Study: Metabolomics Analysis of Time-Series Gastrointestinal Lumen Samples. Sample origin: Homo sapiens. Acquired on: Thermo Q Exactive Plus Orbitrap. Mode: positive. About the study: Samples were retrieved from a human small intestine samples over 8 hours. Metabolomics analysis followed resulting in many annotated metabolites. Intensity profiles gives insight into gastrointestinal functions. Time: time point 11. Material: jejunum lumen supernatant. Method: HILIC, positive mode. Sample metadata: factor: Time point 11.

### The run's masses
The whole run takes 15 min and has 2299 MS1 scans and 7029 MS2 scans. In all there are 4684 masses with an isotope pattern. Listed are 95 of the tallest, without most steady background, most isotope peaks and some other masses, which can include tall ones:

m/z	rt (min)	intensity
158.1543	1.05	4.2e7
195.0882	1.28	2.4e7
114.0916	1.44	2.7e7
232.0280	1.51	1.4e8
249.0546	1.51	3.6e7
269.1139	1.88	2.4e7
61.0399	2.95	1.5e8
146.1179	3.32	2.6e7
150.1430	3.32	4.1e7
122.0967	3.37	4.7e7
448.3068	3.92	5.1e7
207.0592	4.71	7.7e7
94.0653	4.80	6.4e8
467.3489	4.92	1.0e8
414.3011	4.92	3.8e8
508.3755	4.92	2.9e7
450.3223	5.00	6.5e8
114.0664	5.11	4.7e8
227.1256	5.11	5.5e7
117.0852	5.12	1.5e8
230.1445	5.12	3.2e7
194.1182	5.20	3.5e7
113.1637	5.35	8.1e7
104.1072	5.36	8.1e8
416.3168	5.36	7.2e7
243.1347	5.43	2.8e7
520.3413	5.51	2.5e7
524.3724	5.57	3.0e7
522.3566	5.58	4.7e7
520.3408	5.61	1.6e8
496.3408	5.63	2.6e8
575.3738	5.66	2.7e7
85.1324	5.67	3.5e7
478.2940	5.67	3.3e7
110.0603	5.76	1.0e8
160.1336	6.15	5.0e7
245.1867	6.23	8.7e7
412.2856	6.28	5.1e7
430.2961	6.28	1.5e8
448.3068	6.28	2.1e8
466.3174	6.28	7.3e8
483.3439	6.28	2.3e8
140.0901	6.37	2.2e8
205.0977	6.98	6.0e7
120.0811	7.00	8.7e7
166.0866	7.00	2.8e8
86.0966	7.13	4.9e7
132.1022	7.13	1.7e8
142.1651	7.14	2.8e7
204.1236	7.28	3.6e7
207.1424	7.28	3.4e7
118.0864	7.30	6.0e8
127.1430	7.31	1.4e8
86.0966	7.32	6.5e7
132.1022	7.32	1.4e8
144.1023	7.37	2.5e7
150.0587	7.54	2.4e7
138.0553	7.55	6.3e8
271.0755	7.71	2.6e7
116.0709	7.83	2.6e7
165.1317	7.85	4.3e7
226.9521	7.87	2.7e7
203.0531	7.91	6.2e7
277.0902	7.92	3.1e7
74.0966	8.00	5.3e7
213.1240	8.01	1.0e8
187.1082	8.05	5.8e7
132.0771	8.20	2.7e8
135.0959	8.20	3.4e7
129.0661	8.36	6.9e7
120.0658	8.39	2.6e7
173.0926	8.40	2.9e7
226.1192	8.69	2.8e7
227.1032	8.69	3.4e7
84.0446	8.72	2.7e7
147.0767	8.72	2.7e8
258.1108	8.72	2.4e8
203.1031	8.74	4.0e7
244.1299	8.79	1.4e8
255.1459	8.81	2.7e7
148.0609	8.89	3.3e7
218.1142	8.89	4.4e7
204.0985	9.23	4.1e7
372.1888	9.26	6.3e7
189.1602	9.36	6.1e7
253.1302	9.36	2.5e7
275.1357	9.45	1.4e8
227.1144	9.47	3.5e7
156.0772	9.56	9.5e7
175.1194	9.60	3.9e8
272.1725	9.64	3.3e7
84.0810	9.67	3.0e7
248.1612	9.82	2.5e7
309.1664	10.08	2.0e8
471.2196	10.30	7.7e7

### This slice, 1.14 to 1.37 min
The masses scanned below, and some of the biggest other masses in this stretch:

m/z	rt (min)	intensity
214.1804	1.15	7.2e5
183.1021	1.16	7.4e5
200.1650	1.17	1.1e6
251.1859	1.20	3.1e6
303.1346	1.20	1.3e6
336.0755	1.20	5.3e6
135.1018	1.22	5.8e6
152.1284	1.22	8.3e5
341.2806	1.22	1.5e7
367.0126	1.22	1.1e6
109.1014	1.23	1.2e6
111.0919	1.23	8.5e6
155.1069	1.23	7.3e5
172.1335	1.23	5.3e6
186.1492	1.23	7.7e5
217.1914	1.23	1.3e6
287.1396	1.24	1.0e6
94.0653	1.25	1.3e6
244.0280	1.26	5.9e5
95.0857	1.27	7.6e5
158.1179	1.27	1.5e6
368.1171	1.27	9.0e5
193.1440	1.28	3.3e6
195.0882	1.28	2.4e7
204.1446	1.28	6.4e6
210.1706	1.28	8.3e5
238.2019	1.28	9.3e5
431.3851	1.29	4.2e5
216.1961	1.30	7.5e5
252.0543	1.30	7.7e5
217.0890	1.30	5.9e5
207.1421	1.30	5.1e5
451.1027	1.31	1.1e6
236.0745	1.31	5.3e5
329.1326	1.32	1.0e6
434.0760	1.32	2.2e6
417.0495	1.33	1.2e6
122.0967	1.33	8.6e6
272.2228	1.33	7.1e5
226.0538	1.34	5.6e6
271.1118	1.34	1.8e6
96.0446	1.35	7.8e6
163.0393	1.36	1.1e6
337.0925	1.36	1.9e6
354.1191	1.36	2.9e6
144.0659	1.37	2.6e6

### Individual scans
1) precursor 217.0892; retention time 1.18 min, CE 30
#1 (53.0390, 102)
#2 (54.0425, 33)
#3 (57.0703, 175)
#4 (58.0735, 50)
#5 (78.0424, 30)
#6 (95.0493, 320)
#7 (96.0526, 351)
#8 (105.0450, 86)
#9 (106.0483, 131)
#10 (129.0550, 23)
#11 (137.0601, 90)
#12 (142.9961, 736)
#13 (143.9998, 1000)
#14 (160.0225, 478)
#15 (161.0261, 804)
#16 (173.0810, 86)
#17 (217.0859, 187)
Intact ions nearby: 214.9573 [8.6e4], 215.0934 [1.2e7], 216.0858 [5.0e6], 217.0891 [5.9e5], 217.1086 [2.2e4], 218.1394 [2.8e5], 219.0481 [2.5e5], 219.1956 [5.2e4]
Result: Reads as magnesium adduct ion (MgC4H16N3O4Na+). (p = 0.55)

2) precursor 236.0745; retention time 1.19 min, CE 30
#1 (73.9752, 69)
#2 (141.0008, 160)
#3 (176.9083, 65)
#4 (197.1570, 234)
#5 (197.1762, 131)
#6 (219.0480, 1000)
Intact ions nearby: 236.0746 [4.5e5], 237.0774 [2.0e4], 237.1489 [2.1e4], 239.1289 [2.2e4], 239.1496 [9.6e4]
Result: Likely Diphenylsulfone, O=S(=O)(c1ccccc1)c1ccccc1 (C12H10O2S, [M+NH4]+). (p = 0.83).
Assigned peaks: 141.0008 C6H5O2S+ from *S(=O)(=O)c1ccccc1; 219.0480 C12H11O2S+
Chance of each structure for C12H10O2S [M+NH4]+: 83% Diphenylsulfone, O=S(=O)(c1ccccc1)c1ccccc1; 17% not listed

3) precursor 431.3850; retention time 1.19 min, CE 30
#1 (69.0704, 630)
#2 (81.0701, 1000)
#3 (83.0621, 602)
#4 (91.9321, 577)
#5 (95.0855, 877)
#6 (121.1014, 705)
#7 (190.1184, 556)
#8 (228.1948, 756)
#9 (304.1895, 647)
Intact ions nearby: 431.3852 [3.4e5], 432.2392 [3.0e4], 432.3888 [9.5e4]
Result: Tentative composition C24H51N2O4+. A better scan would help confirm this. (p = 0.78).
Assigned peaks: 69.0704 C5H9+; 81.0701 C6H9+; 95.0855 C7H11+; 121.1014 C9H13+

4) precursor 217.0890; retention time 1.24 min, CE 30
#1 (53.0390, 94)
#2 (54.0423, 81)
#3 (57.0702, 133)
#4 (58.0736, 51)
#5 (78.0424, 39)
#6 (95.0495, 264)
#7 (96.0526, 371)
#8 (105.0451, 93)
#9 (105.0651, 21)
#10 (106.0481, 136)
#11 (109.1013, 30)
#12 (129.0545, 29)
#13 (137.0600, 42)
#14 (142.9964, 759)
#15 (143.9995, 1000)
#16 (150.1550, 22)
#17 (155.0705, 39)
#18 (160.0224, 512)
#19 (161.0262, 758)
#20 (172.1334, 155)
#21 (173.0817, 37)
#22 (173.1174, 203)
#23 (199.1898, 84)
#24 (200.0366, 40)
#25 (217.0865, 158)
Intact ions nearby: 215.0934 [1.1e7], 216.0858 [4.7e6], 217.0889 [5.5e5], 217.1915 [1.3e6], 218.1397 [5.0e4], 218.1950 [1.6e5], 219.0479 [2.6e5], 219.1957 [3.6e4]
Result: Reads as magnesium adduct ion (MgC4H16N3O4Na+). (p = 0.55) The spectrum may be mixed.

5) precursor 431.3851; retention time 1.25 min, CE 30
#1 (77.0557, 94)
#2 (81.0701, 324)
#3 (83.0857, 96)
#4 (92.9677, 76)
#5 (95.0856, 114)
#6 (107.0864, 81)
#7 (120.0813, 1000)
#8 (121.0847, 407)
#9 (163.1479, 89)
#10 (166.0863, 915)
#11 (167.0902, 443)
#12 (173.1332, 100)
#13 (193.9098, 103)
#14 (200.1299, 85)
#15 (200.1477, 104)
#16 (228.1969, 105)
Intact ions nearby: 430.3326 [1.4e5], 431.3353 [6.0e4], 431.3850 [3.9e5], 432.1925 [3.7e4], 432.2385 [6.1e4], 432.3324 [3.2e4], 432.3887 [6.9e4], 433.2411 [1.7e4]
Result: Tentative composition C24H51N2O4+. A better scan would help confirm this. (p = 0.78).
Assigned peaks: 81.0701 C6H9+; 83.0857 C6H11+; 95.0856 C7H11+; 107.0864 C8H11+; 120.0813 C8H10N+; 163.1479 C12H19+; 166.0863 C9H12NO2+; 173.1332 C13H17+; 228.1969 C13H26NO2+

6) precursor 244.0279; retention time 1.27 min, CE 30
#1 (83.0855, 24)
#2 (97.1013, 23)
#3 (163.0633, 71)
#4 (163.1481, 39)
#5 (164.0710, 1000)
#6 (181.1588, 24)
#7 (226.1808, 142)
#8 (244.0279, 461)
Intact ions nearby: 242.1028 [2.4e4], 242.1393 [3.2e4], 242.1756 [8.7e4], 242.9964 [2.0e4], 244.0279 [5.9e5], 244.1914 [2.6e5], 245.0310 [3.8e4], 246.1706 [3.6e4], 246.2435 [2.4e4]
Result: Candidate ion formulas, none certain: C9H10NO5S+, score 0.84. The first would be C9H9NO5S as [M+H]+. Precursor loses SO3 to 164.0710.

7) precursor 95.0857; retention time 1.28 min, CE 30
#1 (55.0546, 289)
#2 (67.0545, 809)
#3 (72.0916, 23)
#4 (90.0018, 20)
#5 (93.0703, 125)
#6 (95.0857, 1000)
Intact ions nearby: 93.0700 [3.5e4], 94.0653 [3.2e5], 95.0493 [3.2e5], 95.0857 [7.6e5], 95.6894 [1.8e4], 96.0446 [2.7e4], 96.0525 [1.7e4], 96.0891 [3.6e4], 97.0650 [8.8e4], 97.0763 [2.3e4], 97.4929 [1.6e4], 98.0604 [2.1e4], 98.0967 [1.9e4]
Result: Ion formula C7H11+; adduct and structure open. A better scan would help confirm this. (p = 0.98).
Assigned peaks: 55.0546 C4H7+; 67.0545 C5H7+; 95.0857 C7H11+ precursor

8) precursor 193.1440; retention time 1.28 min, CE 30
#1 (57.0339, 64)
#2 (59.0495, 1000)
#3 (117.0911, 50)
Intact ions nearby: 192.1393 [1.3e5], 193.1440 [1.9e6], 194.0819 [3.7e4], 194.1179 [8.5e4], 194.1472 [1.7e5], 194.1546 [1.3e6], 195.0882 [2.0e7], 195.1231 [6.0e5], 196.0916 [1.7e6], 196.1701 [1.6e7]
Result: C9H21O4+; most likely C9H20O4 as [M+H]+. No structure assigned. (p = 0.98). Class: Organooxygen compounds.
Assigned peaks: 57.0339 C3H5O+; 59.0495 C3H7O+; 117.0911 C6H13O2+
Chance of each structure for C9H20O4 [M+H]+: 11% 2-[2-(2-hydroxypropoxy)propoxy]propan-1-ol, CC(O)COC(C)COC(C)CO; 11% 3-[3-(3-hydroxypropoxy)propoxy]propan-1-ol, OCCCOCCCOCCCO; 5% 1-[2-(2-hydroxypropoxy)propoxy]propan-2-ol, CC(O)COCC(C)OCC(C)O; 73% not listed

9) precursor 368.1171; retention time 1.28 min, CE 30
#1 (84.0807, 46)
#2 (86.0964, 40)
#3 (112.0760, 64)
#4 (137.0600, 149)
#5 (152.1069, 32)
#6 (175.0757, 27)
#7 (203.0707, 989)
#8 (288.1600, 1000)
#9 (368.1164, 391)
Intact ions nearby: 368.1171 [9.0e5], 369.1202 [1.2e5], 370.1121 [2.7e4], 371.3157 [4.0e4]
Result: C17H22NO6S+; most likely C17H21NO6S as [M+H]+. No structure assigned. (p = 0.99).
Assigned peaks: 84.0807 C5H10N+; 86.0964 C5H12N+; 112.0760 C6H10NO+; 137.0600 C8H9O2+; 203.0707 C12H11O3+; 288.1600 C17H22NO3+; 368.1164 C17H22NO6S+ precursor
Chance of each structure for C17H21NO6S [M+H]+: 21% COc1cc(C=CC=CC(=O)N2CCCCC2)ccc1OS(=O)(=O)O (in silico); 79% not listed

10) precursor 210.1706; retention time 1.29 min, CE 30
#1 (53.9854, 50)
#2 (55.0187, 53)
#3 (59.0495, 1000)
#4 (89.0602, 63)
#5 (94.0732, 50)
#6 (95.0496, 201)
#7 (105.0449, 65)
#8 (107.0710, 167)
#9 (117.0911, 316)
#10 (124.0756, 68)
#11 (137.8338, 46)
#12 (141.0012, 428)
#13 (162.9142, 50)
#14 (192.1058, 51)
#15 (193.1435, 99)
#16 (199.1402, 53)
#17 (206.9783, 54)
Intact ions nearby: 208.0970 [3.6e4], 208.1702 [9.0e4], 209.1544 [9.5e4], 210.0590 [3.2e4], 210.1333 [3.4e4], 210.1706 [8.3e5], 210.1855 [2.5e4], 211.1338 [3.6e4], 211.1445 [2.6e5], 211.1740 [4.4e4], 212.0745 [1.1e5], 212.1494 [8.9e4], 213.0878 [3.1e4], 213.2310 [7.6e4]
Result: Comes out with scan 8, and together they fit one molecule, C9H20O4, as [M+H]+ there and [M+NH4]+ here. That would make the ion C9H24NO4+.
Assigned peaks: 55.0187 C3H3O+; 59.0495 C3H7O+; 89.0602 C4H9O2+; 95.0496 C6H7O+; 107.0710 C4H11O3+; 117.0911 C6H13O2+; 193.1435 C9H21O4+

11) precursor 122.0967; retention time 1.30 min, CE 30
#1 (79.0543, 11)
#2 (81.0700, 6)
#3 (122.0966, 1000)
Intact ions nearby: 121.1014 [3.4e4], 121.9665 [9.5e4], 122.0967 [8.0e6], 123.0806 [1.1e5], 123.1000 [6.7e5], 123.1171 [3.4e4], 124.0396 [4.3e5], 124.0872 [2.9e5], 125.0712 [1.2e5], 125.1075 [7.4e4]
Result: Ion formula C8H12N+; adduct and structure open. A better scan would help confirm this. (p = 0.98).
Assigned peaks: 79.0543 C6H7+; 81.0700 C6H9+; 122.0966 C8H12N+ precursor

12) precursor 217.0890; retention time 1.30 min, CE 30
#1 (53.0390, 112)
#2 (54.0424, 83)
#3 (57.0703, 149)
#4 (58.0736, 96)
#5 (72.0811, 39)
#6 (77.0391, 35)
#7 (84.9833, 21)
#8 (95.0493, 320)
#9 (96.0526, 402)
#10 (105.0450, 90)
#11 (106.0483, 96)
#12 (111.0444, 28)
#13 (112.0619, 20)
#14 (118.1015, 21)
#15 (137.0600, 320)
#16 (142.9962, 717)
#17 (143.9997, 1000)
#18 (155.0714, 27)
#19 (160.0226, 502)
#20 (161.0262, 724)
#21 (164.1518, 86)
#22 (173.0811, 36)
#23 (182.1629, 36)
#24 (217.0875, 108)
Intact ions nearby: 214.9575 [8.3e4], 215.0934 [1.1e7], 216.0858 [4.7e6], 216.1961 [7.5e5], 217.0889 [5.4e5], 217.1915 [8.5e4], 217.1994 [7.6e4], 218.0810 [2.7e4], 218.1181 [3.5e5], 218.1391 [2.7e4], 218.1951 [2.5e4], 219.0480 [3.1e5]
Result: Reads as magnesium adduct ion (MgC4H16N3O4Na+). (p = 0.55)

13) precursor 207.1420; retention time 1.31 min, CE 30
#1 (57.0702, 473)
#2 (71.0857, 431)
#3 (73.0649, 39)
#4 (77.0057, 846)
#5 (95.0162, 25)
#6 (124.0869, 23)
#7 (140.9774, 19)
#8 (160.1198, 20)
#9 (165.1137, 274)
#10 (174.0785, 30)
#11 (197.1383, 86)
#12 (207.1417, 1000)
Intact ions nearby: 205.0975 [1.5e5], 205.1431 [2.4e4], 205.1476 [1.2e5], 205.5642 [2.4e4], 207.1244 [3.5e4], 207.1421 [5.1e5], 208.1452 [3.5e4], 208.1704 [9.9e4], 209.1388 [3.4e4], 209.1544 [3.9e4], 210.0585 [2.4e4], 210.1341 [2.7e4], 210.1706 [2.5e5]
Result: C10H23O2S+; most likely C10H22O2S as [M+H]+. No structure assigned. (p = 0.89).
Assigned peaks: 57.0702 C4H9+; 71.0857 C5H11+; 73.0649 C4H9O+; 77.0057 C2H5OS+; 207.1417 C10H23O2S+ precursor
Chance of each structure for C10H22O2S [M+H]+: 17% 2-octylsulfinylethanol, CCCCCCCC[S+]([O-])CCO; 83% not listed

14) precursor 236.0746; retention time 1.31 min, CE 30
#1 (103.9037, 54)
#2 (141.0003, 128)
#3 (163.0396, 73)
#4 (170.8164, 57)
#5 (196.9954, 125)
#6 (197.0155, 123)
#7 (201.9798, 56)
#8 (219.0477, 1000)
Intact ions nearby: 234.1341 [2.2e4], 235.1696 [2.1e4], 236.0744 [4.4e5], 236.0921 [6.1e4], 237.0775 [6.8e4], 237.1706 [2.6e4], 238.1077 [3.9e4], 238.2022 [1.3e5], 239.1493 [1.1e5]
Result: Tentative composition C12H14NO2S+. (p = 0.82).
Assigned peaks: 141.0003 C6H5O2S+; 219.0477 C12H11O2S+

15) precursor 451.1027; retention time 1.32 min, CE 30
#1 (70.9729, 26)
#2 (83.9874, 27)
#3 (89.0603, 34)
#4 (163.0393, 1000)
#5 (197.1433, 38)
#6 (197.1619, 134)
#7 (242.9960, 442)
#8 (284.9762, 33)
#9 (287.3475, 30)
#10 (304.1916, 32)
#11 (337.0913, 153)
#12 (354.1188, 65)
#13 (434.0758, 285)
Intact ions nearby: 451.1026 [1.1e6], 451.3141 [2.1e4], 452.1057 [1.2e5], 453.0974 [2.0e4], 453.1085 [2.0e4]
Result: Ion formula C16H23N2O11S+; adduct and structure open. Another ion of the same compound would help confirm this. (p = 0.93).
Assigned peaks: 163.0393 C9H7O3+; 242.9960 C9H7O6S+; 354.1188 C16H20NO8+; 434.0758 C16H20NO11S+

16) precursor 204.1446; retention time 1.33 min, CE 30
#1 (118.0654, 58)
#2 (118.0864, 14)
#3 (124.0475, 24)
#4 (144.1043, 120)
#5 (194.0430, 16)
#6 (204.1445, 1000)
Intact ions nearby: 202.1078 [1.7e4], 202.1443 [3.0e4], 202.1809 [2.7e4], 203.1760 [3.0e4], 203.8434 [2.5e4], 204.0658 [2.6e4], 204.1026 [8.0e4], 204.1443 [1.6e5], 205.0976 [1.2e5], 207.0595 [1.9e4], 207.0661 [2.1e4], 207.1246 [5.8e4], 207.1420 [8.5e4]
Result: Not annotated.

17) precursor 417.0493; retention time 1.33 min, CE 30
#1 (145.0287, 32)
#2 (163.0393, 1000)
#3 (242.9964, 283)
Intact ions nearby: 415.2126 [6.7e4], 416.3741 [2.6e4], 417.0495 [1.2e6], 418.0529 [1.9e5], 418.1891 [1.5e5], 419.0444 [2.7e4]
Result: Ion formula C16H17O11S+; adduct and structure open. (p = 0.97).
Assigned peaks: 163.0393 C9H7O3+; 242.9964 C9H7O6S+

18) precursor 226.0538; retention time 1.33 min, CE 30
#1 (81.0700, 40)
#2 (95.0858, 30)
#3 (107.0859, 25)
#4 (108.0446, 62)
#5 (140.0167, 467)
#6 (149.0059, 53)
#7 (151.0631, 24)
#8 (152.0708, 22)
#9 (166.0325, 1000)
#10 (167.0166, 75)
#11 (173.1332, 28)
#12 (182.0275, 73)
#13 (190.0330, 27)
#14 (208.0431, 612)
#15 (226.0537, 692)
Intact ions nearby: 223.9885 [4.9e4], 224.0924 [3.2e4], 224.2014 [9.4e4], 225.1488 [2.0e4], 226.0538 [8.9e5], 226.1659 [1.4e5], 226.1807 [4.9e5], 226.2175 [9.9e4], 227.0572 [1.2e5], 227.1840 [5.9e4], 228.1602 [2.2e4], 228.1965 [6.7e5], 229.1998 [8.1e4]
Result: Tentative composition C10H12NO3S+. (p = 0.70).
Assigned peaks: 81.0700 C6H9+; 108.0446 C6H6NO+; 140.0167 C6H6NOS+; 149.0059 C8H5OS+; 166.0325 C8H8NOS+; 167.0166 C8H7O2S+; 182.0275 C8H8NO2S+; 208.0431 C10H10NO2S+; 226.0537 C10H12NO3S+ precursor

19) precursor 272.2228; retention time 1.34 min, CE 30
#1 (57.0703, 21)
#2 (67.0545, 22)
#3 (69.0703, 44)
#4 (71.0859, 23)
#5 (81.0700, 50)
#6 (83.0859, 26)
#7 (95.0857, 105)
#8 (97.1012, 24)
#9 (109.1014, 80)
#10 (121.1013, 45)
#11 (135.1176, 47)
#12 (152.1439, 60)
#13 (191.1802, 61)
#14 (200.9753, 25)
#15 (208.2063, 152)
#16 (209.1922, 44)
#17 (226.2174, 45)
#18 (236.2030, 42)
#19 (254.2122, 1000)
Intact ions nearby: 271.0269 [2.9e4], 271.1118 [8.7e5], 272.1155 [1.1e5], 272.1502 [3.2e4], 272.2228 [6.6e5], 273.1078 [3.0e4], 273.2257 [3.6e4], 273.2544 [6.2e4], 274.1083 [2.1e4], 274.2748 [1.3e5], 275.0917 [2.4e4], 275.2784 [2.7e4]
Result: C15H30NO3+; most likely C15H29NO3 as [M+H]+. No structure assigned. (p = 0.96).
Assigned peaks: 69.0703 C5H9+; 81.0700 C6H9+; 95.0857 C7H11+; 109.1014 C8H13+; 121.1013 C9H13+; 135.1176 C10H15+; 152.1439 C10H18N+; 191.1802 C14H23+; 208.2063 C14H26N+; 226.2174 C14H28NO+; 254.2122 C15H28NO2+
Chance of each structure for C15H29NO3 [M+H]+: 16% 15-amino-15-oxopentadecanoic acid, NC(=O)CCCCCCCCCCCCCC(=O)O (in silico); 84% not listed

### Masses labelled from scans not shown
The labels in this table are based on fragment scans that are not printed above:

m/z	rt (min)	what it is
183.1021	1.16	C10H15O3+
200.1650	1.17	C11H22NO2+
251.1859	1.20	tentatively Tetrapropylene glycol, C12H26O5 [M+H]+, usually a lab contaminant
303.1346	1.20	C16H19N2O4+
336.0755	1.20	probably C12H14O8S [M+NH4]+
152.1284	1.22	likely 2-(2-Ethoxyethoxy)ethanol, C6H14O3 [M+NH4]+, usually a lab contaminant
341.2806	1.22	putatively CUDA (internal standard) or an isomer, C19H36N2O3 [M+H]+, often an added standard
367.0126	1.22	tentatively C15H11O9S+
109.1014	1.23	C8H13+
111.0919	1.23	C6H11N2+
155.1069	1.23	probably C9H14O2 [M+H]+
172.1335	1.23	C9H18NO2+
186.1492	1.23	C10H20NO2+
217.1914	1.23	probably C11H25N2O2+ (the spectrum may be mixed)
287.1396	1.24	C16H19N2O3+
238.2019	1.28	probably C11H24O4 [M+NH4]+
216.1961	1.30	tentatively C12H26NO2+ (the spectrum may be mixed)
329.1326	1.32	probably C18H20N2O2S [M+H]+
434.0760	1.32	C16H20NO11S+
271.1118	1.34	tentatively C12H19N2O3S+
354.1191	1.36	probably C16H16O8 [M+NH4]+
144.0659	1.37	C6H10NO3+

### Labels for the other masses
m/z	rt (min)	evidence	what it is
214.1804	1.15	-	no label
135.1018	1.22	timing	probably [M+H]+ of the molecule that gives 152.1284 (likely 2-(2-Ethoxyethoxy)ethanol), usually a lab contaminant
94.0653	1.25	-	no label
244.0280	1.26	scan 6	no label
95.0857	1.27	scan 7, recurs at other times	probably C7H11+ (perhaps background, or a peak's tail)
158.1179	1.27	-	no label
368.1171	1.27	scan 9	probably C17H21NO6S [M+H]+
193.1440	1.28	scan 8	probably C9H20O4 [M+H]+
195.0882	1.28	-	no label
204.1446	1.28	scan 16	no label
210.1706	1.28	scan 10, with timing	probably [M+NH4]+ of the molecule that gives 193.1440 (C9H20O4)
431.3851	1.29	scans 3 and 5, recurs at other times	tentatively C24H51N2O4+ (perhaps background, or a peak's tail)
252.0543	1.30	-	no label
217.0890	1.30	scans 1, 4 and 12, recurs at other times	probably a magnesium adduct ion (perhaps background, or a peak's tail)
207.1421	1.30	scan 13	probably C10H22O2S [M+H]+
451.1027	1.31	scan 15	probably C16H23N2O11S+
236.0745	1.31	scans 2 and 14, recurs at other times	likely Diphenylsulfone, C12H10O2S [M+NH4]+, usually a lab contaminant (perhaps background, or a peak's tail)
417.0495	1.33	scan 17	C16H17O11S+
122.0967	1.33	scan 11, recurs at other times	probably C8H12N+ (perhaps background, or a peak's tail)
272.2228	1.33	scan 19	probably C15H29NO3 [M+H]+
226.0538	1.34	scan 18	tentatively C10H12NO3S+
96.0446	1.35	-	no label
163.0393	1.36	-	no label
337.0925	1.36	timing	probably [M+H]+ of the molecule that gives 354.1191 (C16H16O8)

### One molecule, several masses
- At 1.22 min, 2 masses probably come from one molecule, likely 2-(2-Ethoxyethoxy)ethanol (C6H14O3), usually a lab contaminant: 152.1284 [M+NH4]+ and 135.1018 [M+H]+.
- At 1.28 min, 2 masses probably come from one molecule, C9H20O4: 193.1440 [M+H]+ and 210.1706 [M+NH4]+.
- At 1.36 min, 2 masses probably come from one molecule, C16H16O8: 354.1191 [M+NH4]+ and 337.0925 [M+H]+.